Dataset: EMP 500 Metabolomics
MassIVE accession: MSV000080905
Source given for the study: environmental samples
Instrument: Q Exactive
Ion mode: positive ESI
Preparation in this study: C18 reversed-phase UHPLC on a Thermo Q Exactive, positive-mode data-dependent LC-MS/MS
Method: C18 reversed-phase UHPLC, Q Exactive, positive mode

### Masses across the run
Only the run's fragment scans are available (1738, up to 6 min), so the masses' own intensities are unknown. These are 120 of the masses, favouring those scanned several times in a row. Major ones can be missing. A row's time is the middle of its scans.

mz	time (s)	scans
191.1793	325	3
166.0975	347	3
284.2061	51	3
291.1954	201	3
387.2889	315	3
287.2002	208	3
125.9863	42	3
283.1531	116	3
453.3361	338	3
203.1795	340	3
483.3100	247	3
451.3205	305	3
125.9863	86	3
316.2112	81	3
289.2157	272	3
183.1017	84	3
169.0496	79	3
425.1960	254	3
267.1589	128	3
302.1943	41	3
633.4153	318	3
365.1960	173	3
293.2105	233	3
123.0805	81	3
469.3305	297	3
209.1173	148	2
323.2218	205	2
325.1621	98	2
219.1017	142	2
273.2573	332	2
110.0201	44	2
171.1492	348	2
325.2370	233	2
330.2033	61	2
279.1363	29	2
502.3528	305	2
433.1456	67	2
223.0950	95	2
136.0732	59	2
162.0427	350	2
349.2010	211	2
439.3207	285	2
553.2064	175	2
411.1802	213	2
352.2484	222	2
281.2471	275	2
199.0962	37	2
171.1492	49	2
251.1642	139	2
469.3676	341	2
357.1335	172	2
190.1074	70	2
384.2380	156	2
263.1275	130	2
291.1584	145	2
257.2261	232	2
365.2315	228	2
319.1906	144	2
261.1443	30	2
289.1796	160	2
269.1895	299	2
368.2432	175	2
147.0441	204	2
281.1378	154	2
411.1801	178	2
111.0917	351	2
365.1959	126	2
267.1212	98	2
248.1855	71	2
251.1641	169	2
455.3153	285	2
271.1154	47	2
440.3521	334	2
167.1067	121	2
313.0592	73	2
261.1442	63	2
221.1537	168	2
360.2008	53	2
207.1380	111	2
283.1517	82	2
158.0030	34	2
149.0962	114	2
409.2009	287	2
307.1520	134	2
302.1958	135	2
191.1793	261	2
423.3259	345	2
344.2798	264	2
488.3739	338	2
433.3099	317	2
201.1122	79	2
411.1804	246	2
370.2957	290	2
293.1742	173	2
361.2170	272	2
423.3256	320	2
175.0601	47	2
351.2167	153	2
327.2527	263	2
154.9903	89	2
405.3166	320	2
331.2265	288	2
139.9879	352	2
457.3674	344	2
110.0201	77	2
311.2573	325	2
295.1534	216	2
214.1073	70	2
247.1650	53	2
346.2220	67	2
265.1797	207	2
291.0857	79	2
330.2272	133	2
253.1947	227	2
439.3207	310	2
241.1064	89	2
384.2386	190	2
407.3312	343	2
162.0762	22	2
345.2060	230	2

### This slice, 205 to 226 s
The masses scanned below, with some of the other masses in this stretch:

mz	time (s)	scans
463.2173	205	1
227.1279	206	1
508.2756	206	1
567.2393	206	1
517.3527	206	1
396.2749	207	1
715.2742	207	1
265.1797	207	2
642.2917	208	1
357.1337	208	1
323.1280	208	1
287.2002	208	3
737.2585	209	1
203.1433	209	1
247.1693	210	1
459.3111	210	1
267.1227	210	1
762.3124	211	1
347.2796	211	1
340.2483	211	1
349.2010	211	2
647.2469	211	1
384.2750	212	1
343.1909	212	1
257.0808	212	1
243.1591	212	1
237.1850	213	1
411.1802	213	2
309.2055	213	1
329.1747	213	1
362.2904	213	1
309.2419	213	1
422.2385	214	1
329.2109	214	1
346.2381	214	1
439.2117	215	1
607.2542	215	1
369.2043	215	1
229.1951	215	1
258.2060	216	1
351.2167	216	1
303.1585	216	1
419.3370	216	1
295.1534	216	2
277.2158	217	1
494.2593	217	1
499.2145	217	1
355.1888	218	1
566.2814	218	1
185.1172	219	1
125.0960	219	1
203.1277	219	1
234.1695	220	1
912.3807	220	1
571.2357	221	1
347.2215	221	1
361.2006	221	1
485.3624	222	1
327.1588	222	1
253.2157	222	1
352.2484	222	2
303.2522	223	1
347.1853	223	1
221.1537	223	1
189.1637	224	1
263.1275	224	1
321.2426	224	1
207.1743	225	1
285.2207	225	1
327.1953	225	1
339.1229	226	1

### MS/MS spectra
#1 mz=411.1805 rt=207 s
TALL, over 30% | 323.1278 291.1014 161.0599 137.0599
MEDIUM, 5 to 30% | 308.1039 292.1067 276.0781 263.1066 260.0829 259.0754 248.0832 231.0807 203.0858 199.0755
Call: Ion C24H27O6+, likely [M+H]+ of C24H26O6; structure open. Confidence 0.74.
Peak assignments: 137.0599 C8H9O2+ | 161.0599 C10H9O2+ | 199.0755 C13H11O2+ | 203.0858 C16H11+ | 231.0807 C17H11O+ loss of C7H16O5 | 248.0832 C17H12O2+• | 260.0829 C18H12O2+• | 263.1066 C18H15O2+ loss of C6H12O4 | 276.0781 C18H12O3+• | 291.1014 C19H15O3+ loss of C5H12O3 | 323.1278 C20H19O4+ loss of C4H8O2

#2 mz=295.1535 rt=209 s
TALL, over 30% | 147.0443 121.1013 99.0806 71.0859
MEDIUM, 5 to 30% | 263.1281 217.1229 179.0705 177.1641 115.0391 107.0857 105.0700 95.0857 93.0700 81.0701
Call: Best ion formula, uncertain: C16H23O5+. Confidence 0.61.
Peak assignments: 71.0859 C5H11+ | 81.0701 C6H9+ | 93.0700 C7H9+ | 95.0857 C7H11+ | 99.0806 C6H11O+ loss of C10H12O4 | 105.0700 C8H9+ loss of C8H14O5 | 107.0857 C8H11+ loss of C8H12O5 | 115.0391 C5H7O3+ loss of C11H16O2 | 147.0443 C9H7O2+ loss of C7H16O3 | 177.1641 C13H21+ loss of C3H2O5 | 179.0705 C10H11O3+ loss of C6H12O2 | 217.1229 C14H17O2+ loss of C2H6O3 | 263.1281 C15H19O4+ loss of CH4O

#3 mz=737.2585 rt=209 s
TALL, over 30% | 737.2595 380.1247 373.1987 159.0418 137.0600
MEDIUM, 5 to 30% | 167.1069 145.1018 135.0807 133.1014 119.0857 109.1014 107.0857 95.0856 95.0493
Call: Best ion formula, uncertain: C40H42NaO12+. Another ion of the same compound would help confirm this. Confidence 0.90.
Peak assignments: 95.0493 C6H7O+ | 95.0856 C7H11+ | 107.0857 C8H11+ | 109.1014 C8H13+ | 119.0857 C9H11+ | 135.0807 C9H11O+ | 137.0600 C8H9O2+ | 159.0418 C8H8NaO2+ | 167.1069 C10H15O2+ | 373.1987 C20H30NaO5+ | 737.2595 precursor

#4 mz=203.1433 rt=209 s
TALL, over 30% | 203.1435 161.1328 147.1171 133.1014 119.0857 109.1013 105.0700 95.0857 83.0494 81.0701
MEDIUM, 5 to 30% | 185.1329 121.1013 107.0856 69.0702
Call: The ion is C14H19O+. Confidence 1.00.
Peak assignments: 69.0702 C5H9+ loss of C9H10O | 81.0701 C6H9+ loss of C8H10O | 83.0494 C5H7O+ loss of C9H12 | 95.0857 C7H11+ loss of C7H8O | 105.0700 C8H9+ loss of C6H10O | 107.0856 C8H11+ loss of C6H8O | 109.1013 C8H13+ loss of C6H6O | 119.0857 C9H11+ loss of C5H8O | 161.1328 C12H17+ loss of C2H2O | 185.1329 C14H17+ loss of H2O | 203.1435 precursor

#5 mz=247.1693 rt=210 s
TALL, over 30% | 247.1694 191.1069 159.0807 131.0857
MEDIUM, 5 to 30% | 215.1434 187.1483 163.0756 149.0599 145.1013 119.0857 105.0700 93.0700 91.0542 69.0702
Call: The ion is C16H23O2+. Confidence 1.00.
Peak assignments: 69.0702 C5H9+ loss of C11H14O2 | 91.0542 C7H7+ loss of C9H16O2 | 93.0700 C7H9+ loss of C9H14O2 | 105.0700 C8H9+ loss of C8H14O2 | 119.0857 C9H11+ loss of C7H12O2 | 149.0599 C9H9O2+ loss of C7H14 | 159.0807 C11H11O+ loss of C5H12O | 163.0756 C10H11O2+ loss of C6H12 | 187.1483 C14H19+ loss of C2H4O2 | 191.1069 C12H15O2+ loss of C4H8 | 215.1434 C15H19O+ loss of CH4O | 247.1694 precursor

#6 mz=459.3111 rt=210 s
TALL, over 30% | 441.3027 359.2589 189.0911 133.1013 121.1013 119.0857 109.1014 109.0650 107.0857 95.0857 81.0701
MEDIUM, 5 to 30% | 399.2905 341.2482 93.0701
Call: The ion is C28H43O5+. Confidence 0.99.
Peak assignments: 81.0701 C6H9+ | 93.0701 C7H9+ | 95.0857 C7H11+ | 107.0857 C8H11+ | 109.0650 C7H9O+ | 109.1014 C8H13+ | 119.0857 C9H11+ | 189.0911 C12H13O2+ | 341.2482 C23H33O2+ loss of C5H10O3 | 359.2589 C23H35O3+ loss of C5H8O2 | 399.2905 C26H39O3+ loss of C2H4O2

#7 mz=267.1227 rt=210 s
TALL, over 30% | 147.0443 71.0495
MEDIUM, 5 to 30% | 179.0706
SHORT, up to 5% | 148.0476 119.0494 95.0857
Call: Ion C14H19O5+, likely [M+H]+ of C14H18O5; structure open. Confidence 0.93.
Peak assignments: 71.0495 C4H7O+ loss of C10H12O4 | 119.0494 C8H7O+ loss of C6H12O4 | 147.0443 C9H7O2+ loss of C5H12O3 | 179.0706 C10H11O3+ loss of C4H8O2

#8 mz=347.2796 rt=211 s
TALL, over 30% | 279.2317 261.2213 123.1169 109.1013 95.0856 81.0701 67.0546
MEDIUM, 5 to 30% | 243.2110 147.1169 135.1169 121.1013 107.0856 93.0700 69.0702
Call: Ion C19H39O5+, likely [M+H]+ of C19H38O5; structure open. Confidence 0.98.
Structure candidates for C19H38O5 [M+H]+, most likely first: methyl 9,10,18-trihydroxyoctadecanoate, COC(=O)CCCCCCCC(O)C(O)CCCCCCCCO (4%) | 9,18-dihydroxy-10-methoxyoctadecanoic acid, COC(CCCCCCCCO)C(O)CCCCCCCC(=O)O (4%) | 10,18-dihydroxy-9-methoxyoctadecanoic acid, COC(CCCCCCCC(=O)O)C(O)CCCCCCCCO (4%) | other (88%)
Peak assignments: 67.0546 C5H7+ | 69.0702 C5H9+ | 81.0701 C6H9+ | 93.0700 C7H9+ | 95.0856 C7H11+ | 107.0856 C8H11+ | 109.1013 C8H13+ | 243.2110 C18H27+ | 261.2213 C18H29O+ | 279.2317 C18H31O2+

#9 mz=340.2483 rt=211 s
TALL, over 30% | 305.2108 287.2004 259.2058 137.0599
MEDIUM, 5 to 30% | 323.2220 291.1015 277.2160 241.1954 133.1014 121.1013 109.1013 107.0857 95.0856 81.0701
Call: Ion C19H34NO4+, likely [M+NH4]+ of C19H30O4; structure open. Confidence 0.97.
Peak assignments: 81.0701 C6H9+ | 95.0856 C7H11+ | 107.0857 C8H11+ | 109.1013 C8H13+ | 137.0599 C8H9O2+ | 241.1954 C18H25+ | 259.2058 C18H27O+ | 277.2160 C18H29O2+ loss of CH5NO2 | 287.2004 C19H27O2+ loss of 2 H2O + NH3 | 305.2108 C19H29O3+ loss of H2O + NH3 | 323.2220 C19H31O4+ loss of NH3

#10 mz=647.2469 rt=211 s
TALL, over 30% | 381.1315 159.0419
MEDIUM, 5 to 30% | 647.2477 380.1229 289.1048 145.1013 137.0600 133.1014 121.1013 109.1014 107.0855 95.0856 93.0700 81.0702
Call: Fragments with one fitting formula: 109.1014 C8H13+, 107.0855 C8H11+, 95.0856 C7H11+, 93.0700 C7H9+, 81.0702 C6H9+. Candidate ion formulas, none certain: C34H40NaO11+ 0.11.

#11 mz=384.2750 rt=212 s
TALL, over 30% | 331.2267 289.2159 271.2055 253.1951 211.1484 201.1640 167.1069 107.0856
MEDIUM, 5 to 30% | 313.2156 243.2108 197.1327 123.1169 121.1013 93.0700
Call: Ion C21H38NO5+, likely [M+NH4]+ of C21H34O5; structure open. Confidence 0.99.
Structure candidates for C21H34O5 [M+NH4]+, most likely first: COC(=O)C1(C)CCCC2(C)C1CCC13OC(CC21)C(O)(C(C)C)C3O (21%) | COC(=O)C1(C)CCCC2(C)C1CCC1(O)C2CC2OC2(C(C)C)C1O (6%) | COC(=O)C1(C)CCCC2(C)C1CCC1(O)C2CC(O)C2(C(C)C)OC12 (4%) | COC(=O)C1(C)CCCC2(C)C1CC(O)C13OC1C(O)(C(C)C)CCC23 (3%) | other (66%)
Peak assignments: 93.0700 C7H9+ | 107.0856 C8H11+ | 167.1069 C10H15O2+ | 197.1327 C15H17+ | 201.1640 C15H21+ | 211.1484 C16H19+ | 243.2108 C18H27+ | 253.1951 C19H25+ | 271.2055 C19H27O+ | 289.2159 C19H29O2+ | 313.2156 C21H29O2+ | 331.2267 C21H31O3+ loss of 2 H2O + NH3

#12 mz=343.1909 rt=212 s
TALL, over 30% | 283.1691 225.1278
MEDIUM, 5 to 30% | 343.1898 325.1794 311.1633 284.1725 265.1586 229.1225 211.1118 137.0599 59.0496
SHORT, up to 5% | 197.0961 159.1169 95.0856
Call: The ion is C21H27O4+. Confidence 1.00. Class: Prenol lipids.
Peak assignments: 59.0496 C3H7O+ | 95.0856 C7H11+ | 137.0599 C8H9O2+ | 197.0961 C14H13O+ loss of C7H14O3 | 211.1118 C15H15O+ loss of C6H12O3 | 225.1278 C16H17O+ loss of C5H10O3 | 229.1225 C15H17O2+ loss of C6H10O2 | 265.1586 C19H21O+ loss of C2H6O3 | 283.1691 C19H23O2+ loss of C2H4O2 | 311.1633 C20H23O3+ loss of CH4O | 325.1794 C21H25O3+ loss of H2O | 343.1898 precursor

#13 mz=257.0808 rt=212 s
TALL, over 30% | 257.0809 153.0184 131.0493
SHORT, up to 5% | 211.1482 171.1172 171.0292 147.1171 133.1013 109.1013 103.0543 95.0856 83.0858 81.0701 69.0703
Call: Ion C15H13O4+, likely [M+H]+ of C15H12O4; structure open. Confidence 0.97.
Structure candidates for C15H12O4 [M+H]+, most likely first: Pinocembrin, O=C1CC(c2ccccc2)Oc2cc(O)cc(O)c21 (48%) | Pinocembrin chalcone, O=C(C=Cc1ccccc1)c1c(O)cc(O)cc1O (8%) | other (44%)
Peak assignments: 103.0543 C8H7+ loss of C7H6O4 | 131.0493 C9H7O+ loss of C6H6O3 | 153.0184 C7H5O4+ loss of C8H8 | 257.0809 precursor

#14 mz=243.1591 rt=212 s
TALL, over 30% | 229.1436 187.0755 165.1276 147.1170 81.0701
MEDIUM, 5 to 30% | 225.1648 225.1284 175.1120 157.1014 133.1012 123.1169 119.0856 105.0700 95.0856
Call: Tentatively the lipid FA 12:2;O2 methyl ester (C13H22O4, [M+H]+). Confidence 0.50.
Peak assignments: 81.0701 C6H9+ loss of C7H14O4 | 95.0856 C7H11+ loss of C6H12O4 | 105.0700 C8H9+ | 119.0856 C9H11+ | 157.1014 C12H13+ | 165.1276 C11H17O+ loss of C2H6O3 | 175.1120 C12H15O+ | 229.1436 C12H21O4+ loss of CH2

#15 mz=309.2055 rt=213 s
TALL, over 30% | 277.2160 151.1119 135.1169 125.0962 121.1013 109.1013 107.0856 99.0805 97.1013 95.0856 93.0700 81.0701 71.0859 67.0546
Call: The ion is C18H29O4+. A better scan would help confirm this. Confidence 0.94.
Peak assignments: 67.0546 C5H7+ | 71.0859 C5H11+ | 81.0701 C6H9+ | 93.0700 C7H9+ | 95.0856 C7H11+ | 97.1013 C7H13+ | 99.0805 C6H11O+ | 107.0856 C8H11+ | 109.1013 C8H13+ | 125.0962 C8H13O+ loss of C10H16O3 | 151.1119 C10H15O+ loss of C8H14O3

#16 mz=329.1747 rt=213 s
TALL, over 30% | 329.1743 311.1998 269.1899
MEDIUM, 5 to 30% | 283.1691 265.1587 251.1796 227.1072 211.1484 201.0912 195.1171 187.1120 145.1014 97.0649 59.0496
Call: The ion is C20H25O4+. Confidence 1.00.
Peak assignments: 59.0496 C3H7O+ | 97.0649 C6H9O+ | 187.1120 C13H15O+ loss of C7H10O3 | 195.1171 C15H15+ loss of C5H10O4 | 201.0912 C13H13O2+ loss of C7H12O2 | 211.1484 C16H19+ loss of C4H6O4 | 227.1072 C15H15O2+ loss of C5H10O2 | 251.1796 C19H23+ loss of CH2O4 | 265.1587 C19H21O+ loss of CH2O2 + H2O | 283.1691 C19H23O2+ loss of CH2O2 | 329.1743 precursor

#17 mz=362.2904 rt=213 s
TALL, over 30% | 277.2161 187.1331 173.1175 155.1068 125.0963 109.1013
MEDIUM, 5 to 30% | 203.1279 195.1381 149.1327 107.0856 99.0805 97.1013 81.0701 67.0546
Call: Ion C19H40NO5+, likely [M+NH4]+ of C19H36O5; structure open. Confidence 0.98.
Peak assignments: 67.0546 C5H7+ | 81.0701 C6H9+ | 97.1013 C7H13+ | 99.0805 C6H11O+ | 107.0856 C8H11+ | 109.1013 C8H13+ | 125.0963 C8H13O+ | 149.1327 C11H17+ | 155.1068 C9H15O2+ | 187.1331 C10H19O3+ loss of C9H21NO2 | 195.1381 C12H19O2+ | 203.1279 C10H19O4+ loss of C9H21NO | 277.2161 C18H29O2+

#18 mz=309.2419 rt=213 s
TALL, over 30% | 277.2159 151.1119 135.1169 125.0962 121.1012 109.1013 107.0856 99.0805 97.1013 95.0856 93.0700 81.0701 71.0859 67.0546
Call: Appears at about the same time as scan 17, and together they fit one molecule, C19H36O5, as [M+NH4]+ there and [M+H-2H2O]+ here. From this scan alone: Tentatively the lipid FA 18:3;O methyl ester (C19H32O3, [M+H]+). Confidence 0.62.
Peak assignments: 67.0546 C5H7+ | 71.0859 C5H11+ | 81.0701 C6H9+ | 93.0700 C7H9+ | 95.0856 C7H11+ | 97.1013 C7H13+ | 99.0805 C6H11O+ | 107.0856 C8H11+ | 109.1013 C8H13+ | 125.0962 C8H13O+ loss of C11H20O2 | 151.1119 C10H15O+ loss of C9H18O2 | 277.2159 C18H29O2+ loss of CH4O

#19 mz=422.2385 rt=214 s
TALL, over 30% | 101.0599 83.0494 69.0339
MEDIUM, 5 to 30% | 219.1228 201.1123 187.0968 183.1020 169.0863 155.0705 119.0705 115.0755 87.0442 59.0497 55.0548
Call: Ion C19H36NO9+, likely [M+NH4]+ of C19H32O9; structure open. Confidence 0.97. Class: Carboxylic acids and derivatives.
Peak assignments: 55.0548 C4H7+ | 59.0497 C3H7O+ | 69.0339 C4H5O+ | 83.0494 C5H7O+ | 87.0442 C4H7O2+ | 101.0599 C5H9O2+ | 115.0755 C6H11O2+ | 119.0705 C5H11O3+ | 155.0705 C8H11O3+ | 169.0863 C9H13O3+ | 183.1020 C10H15O3+ | 187.0968 C9H15O4+ | 201.1123 C10H17O4+ | 219.1228 C10H19O5+

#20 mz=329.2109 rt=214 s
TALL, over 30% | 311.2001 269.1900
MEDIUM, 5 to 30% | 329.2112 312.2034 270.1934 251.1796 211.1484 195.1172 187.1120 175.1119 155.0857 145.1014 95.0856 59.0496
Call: Level 3: related to the [M+H-H2O]+ ion of 9-hydroxy-7-(2-hydroxypropan-2-yl)-1,4a-dimethyl-2,3,4,9,10,10a-hexahydrophenanthrene-1-carboxylic acid, CC(C)(O)c1ccc2c(c1)C(O)CC1C(C)(C(=O)O)CCCC21C, with +CH2 (+14.0157 Da). Ion formula C21H29O3+. Suggests one more CH2 (methylated form or homolog). The scaffold is a hypothesis.
Peak assignments: 59.0496 C3H7O+ | 95.0856 C7H11+ | 155.0857 C12H11+ loss of C9H18O3 | 175.1119 C12H15O+ loss of C9H14O2 | 195.1172 C15H15+ loss of C6H14O3 | 211.1484 C16H19+ loss of C5H10O3 | 251.1796 C19H23+ loss of C2H6O3 | 269.1900 C19H25O+ loss of C2H4O2 | 311.2001 C21H27O2+ loss of H2O | 329.2112 precursor

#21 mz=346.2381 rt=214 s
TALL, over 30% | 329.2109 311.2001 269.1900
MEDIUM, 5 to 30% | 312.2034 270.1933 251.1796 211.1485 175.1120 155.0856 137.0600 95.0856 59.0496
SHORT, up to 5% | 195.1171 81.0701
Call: The ion is C21H32NO3+. Confidence 0.96.
Peak assignments: 59.0496 C3H7O+ | 81.0701 C6H9+ | 95.0856 C7H11+ | 137.0600 C8H9O2+ | 155.0856 C12H11+ loss of C9H21NO3 | 175.1120 C12H15O+ loss of C9H17NO2 | 211.1485 C16H19+ loss of C5H13NO3 | 251.1796 C19H23+ | 269.1900 C19H25O+ loss of C2H7NO2 | 311.2001 C21H27O2+ loss of H2O + NH3 | 329.2109 C21H29O3+ loss of NH3

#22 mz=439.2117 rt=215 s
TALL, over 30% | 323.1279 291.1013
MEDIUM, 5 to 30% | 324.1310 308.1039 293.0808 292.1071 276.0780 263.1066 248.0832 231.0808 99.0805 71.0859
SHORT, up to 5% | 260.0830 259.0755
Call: Ion C26H31O6+, likely [M+H]+ of C26H30O6; structure open. Confidence 0.75.
Peak assignments: 71.0859 C5H11+ | 99.0805 C6H11O+ | 231.0808 C17H11O+ | 263.1066 C18H15O2+ loss of C8H16O4 | 291.1013 C19H15O3+ loss of C7H16O3 | 293.0808 C18H13O4+ loss of C8H18O2 | 323.1279 C20H19O4+ loss of C6H12O2

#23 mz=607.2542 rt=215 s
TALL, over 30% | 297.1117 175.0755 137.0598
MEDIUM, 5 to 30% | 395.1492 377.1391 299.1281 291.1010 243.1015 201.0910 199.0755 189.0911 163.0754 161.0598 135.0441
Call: Best ion formula, uncertain: C34H39O10+. Confidence 0.76.
Peak assignments: 135.0441 C8H7O2+ | 137.0598 C8H9O2+ | 161.0598 C10H9O2+ | 163.0754 C10H11O2+ | 175.0755 C11H11O2+ | 189.0911 C12H13O2+ | 199.0755 C13H11O2+ | 201.0910 C13H13O2+ | 243.1015 C15H15O3+ | 291.1010 C19H15O3+ | 297.1117 C18H17O4+ | 299.1281 C18H19O4+ | 377.1391 C23H21O5+ | 395.1492 C23H23O6+

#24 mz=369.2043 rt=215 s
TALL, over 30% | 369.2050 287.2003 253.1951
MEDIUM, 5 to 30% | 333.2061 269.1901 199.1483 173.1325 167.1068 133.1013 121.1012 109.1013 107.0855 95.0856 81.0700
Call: Ion C21H30NaO4+, likely [M+Na]+ of C21H30O4; structure open. Confidence 0.94.
Structure candidates for C21H30O4 [M+Na]+, most likely first: Corticosterone, CC12CCC(=O)C=C1CCC1C2C(O)CC2(C)C(C(=O)CO)CCC12 (13%) | other (87%)
Peak assignments: 81.0700 C6H9+ | 95.0856 C7H11+ | 107.0855 C8H11+ | 109.1013 C8H13+ | 167.1068 C10H15O2+ | 199.1483 C15H19+ loss of C6H11NaO4 | 253.1951 C19H25+ loss of C2H5NaO4 | 269.1901 C19H25O+ loss of C2H5NaO3 | 287.2003 C19H27O2+ loss of C2H3NaO2 | 333.2061 C20H29O4+ loss of CHNa | 369.2050 precursor

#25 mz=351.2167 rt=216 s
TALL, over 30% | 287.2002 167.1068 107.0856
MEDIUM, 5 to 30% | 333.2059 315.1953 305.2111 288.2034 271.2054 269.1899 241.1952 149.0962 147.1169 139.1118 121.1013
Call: The ion is C20H31O5+. A better scan would help confirm this. Confidence 0.94.
Peak assignments: 107.0856 C8H11+ | 139.1118 C9H15O+ | 149.0962 C10H13O+ | 167.1068 C10H15O2+ loss of C10H16O3 | 241.1952 C18H25+ loss of C2H6O5 | 269.1899 C19H25O+ | 271.2054 C19H27O+ loss of CH4O4 | 287.2002 C19H27O2+ loss of CH2O2 + H2O | 305.2111 C19H29O3+ loss of CH2O2 | 315.1953 C20H27O3+ loss of 2 H2O | 333.2059 C20H29O4+ loss of H2O

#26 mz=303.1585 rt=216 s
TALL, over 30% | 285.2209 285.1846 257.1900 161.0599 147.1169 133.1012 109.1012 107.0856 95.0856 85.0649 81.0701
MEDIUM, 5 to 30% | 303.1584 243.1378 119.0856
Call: Best ion formula, uncertain: C18H23O4+. Confidence 0.83.
Peak assignments: 81.0701 C6H9+ | 85.0649 C5H9O+ | 95.0856 C7H11+ | 107.0856 C8H11+ loss of C10H12O4 | 109.1012 C8H13+ loss of C10H10O4 | 119.0856 C9H11+ loss of C9H12O4 | 161.0599 C10H9O2+ loss of C8H14O2 | 243.1378 C16H19O2+ loss of C2H4O2 | 303.1584 precursor

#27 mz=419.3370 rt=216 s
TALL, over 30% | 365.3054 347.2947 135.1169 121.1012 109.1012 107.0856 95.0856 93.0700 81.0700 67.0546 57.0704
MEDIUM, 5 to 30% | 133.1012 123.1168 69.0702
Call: Ion C23H47O6+, likely [M+H]+ of C23H46O6; structure open. Confidence 0.95. Class: Fatty Acyls.
Structure candidates for C23H46O6 [M+H]+, most likely first: 9,10,12,13-tetrahydroxytricosanoic acid, CCCCCCCCCCC(O)C(O)CC(O)C(O)CCCCCCCC(=O)O (11%) | CCCCCCCC(O)C(O)CCC(O)C(O)CCCCCCCCCC(=O)O (in silico) (7%) | other (82%)
Peak assignments: 57.0704 C4H9+ | 67.0546 C5H7+ | 69.0702 C5H9+ | 81.0700 C6H9+ | 93.0700 C7H9+ | 95.0856 C7H11+ | 107.0856 C8H11+ | 109.1012 C8H13+ | 347.2947 C23H39O2+ | 365.3054 C23H41O3+ loss of 3 H2O

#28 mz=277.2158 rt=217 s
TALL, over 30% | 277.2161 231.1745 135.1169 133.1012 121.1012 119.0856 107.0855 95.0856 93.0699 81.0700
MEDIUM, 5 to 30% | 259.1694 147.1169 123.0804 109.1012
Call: The ion is C18H29O2+. A better scan would help confirm this. Confidence 0.96.
Peak assignments: 81.0700 C6H9+ loss of C12H20O2 | 93.0699 C7H9+ loss of C11H20O2 | 95.0856 C7H11+ loss of C11H18O2 | 107.0855 C8H11+ loss of C10H18O2 | 109.1012 C8H13+ loss of C10H16O2 | 119.0856 C9H11+ loss of C9H18O2 | 123.0804 C8H11O+ loss of C10H18O | 231.1745 C16H23O+ loss of C2H6O | 277.2161 precursor

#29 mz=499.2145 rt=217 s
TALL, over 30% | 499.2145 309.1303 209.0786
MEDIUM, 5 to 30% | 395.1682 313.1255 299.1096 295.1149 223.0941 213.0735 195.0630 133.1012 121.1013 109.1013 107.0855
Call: Ion C22H36NaO11+, likely [M+Na]+ of C22H36O11; structure open. A better scan would help confirm this. Confidence 0.92.
Peak assignments: 107.0855 C8H11+ | 109.1013 C8H13+ | 195.0630 C8H12NaO4+ | 209.0786 C9H14NaO4+ | 213.0735 C8H14NaO5+ | 223.0941 C10H16NaO4+ | 295.1149 C13H20NaO6+ | 299.1096 C12H20NaO7+ | 309.1303 C14H22NaO6+ loss of C8H14O5 | 313.1255 C13H22NaO7+ loss of C9H14O4 | 499.2145 precursor

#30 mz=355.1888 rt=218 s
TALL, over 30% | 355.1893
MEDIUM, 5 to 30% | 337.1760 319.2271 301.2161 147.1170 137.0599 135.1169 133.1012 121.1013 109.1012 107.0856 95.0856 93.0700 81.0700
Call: Best ion formula, uncertain: C20H28NaO4+. Confidence 0.84.
Peak assignments: 81.0700 C6H9+ | 93.0700 C7H9+ | 95.0856 C7H11+ | 107.0856 C8H11+ | 109.1012 C8H13+ | 137.0599 C8H9O2+ | 337.1760 C20H26NaO3+ loss of H2O | 355.1893 precursor

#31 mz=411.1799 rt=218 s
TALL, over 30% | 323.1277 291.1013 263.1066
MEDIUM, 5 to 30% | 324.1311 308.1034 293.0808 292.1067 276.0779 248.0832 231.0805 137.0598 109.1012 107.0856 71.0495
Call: The ion is C24H27O6+. Confidence 0.94.
Peak assignments: 71.0495 C4H7O+ | 107.0856 C8H11+ | 109.1012 C8H13+ | 137.0598 C8H9O2+ | 231.0805 C17H11O+ loss of C7H16O5 | 248.0832 C17H12O2+• | 263.1066 C18H15O2+ loss of C6H12O4 | 276.0779 C18H12O3+• | 291.1013 C19H15O3+ loss of C5H12O3 | 293.0808 C18H13O4+ loss of C6H14O2 | 308.1034 C19H16O4+• | 323.1277 C20H19O4+ loss of C4H8O2

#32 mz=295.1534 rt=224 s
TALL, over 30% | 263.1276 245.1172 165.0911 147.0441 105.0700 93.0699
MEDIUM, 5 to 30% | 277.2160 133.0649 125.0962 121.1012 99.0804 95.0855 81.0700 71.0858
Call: Ion C16H23O5+, likely [M+H]+ of C16H22O5; structure open. Confidence 0.81.
Peak assignments: 71.0858 C5H11+ | 81.0700 C6H9+ | 93.0699 C7H9+ | 95.0855 C7H11+ | 99.0804 C6H11O+ loss of C10H12O4 | 105.0700 C8H9+ loss of C8H14O5 | 125.0962 C8H13O+ loss of C8H10O4 | 133.0649 C9H9O+ loss of C7H14O4 | 147.0441 C9H7O2+ loss of C7H16O3 | 165.0911 C10H13O2+ loss of C6H10O3 | 245.1172 C15H17O3+ | 263.1276 C15H19O4+ loss of CH4O

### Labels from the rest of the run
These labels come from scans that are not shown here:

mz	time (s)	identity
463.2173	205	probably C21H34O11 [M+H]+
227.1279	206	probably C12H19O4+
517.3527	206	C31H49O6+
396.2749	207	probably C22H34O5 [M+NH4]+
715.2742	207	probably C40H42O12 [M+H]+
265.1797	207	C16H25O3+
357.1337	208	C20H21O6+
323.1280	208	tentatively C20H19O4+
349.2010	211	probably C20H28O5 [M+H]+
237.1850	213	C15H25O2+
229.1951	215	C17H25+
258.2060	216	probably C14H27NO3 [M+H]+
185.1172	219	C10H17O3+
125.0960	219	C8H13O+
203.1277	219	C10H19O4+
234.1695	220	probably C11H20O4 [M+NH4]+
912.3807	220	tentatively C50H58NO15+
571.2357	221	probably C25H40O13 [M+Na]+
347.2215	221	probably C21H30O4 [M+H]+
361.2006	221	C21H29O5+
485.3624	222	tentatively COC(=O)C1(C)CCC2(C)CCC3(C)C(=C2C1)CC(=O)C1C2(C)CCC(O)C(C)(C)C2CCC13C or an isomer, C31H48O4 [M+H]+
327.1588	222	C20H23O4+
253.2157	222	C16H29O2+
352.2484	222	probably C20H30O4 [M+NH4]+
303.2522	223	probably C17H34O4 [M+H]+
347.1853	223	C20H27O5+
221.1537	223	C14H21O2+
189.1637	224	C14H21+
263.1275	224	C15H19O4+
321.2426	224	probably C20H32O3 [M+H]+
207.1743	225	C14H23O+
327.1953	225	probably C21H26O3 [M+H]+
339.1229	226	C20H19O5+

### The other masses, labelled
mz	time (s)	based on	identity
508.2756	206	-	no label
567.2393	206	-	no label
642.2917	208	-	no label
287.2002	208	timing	probably [M+H-2H2O]+ of the molecule that gives 340.2483 (C19H30O4)
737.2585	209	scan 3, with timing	probably [M+Na]+ of the molecule that gives 715.2742 (C40H42O12)
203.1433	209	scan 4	C14H19O+
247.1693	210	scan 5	C16H23O2+
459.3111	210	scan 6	C28H43O5+
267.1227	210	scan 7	probably C14H18O5 [M+H]+
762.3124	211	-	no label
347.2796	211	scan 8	probably C19H38O5 [M+H]+
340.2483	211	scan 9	probably C19H30O4 [M+NH4]+
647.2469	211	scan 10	no label
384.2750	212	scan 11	probably C21H34O5 [M+NH4]+
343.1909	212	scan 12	C21H27O4+
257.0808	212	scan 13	probably C15H12O4 [M+H]+
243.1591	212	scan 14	tentatively FA 12:2;O2 methyl ester, C13H22O4 [M+H]+
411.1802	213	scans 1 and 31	probably C24H26O6 [M+H]+
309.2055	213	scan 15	probably C18H29O4+
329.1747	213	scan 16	C20H25O4+
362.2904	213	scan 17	probably C19H36O5 [M+NH4]+
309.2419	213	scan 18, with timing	tentatively FA 18:3;O methyl ester, C19H32O3 [M+H]+, though it may just be [M+H-2H2O]+ of the molecule that gives 362.2904 (C19H36O5)
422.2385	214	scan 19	probably C19H32O9 [M+NH4]+
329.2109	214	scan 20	C21H29O3+
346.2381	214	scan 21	C21H32NO3+
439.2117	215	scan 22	probably C26H30O6 [M+H]+
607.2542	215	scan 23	tentatively C34H39O10+
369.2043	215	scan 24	probably C21H30O4 [M+Na]+
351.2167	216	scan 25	probably C20H31O5+
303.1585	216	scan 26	tentatively C18H23O4+
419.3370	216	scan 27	probably C23H46O6 [M+H]+
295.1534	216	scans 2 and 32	probably C16H22O5 [M+H]+
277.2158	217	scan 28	probably C18H29O2+
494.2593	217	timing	probably [M+NH4]+ of the molecule that gives 499.2145 (C22H36O11)
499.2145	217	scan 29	probably C22H36O11 [M+Na]+
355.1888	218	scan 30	tentatively C20H28NaO4+
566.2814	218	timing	probably [M+NH4]+ of the molecule that gives 571.2357 (C25H40O13)
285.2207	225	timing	probably [M+H-2H2O]+ of the molecule that gives 321.2426 (C20H32O3)

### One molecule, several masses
- At 207 s, 2 masses probably come from one molecule, C40H42O12: 715.2742 [M+H]+ and 737.2585 [M+Na]+.
- At 211 s, 2 masses probably come from one molecule, C19H30O4: 340.2483 [M+NH4]+ and 287.2002 [M+H-2H2O]+.
- At 217 s, 2 masses probably come from one molecule, C22H36O11: 499.2145 [M+Na]+ and 494.2593 [M+NH4]+.
- At 221 s, 2 masses probably come from one molecule, C25H40O13: 571.2357 [M+Na]+ and 566.2814 [M+NH4]+.
- At 224 s, 2 masses probably come from one molecule, C20H32O3: 321.2426 [M+H]+ and 285.2207 [M+H-2H2O]+.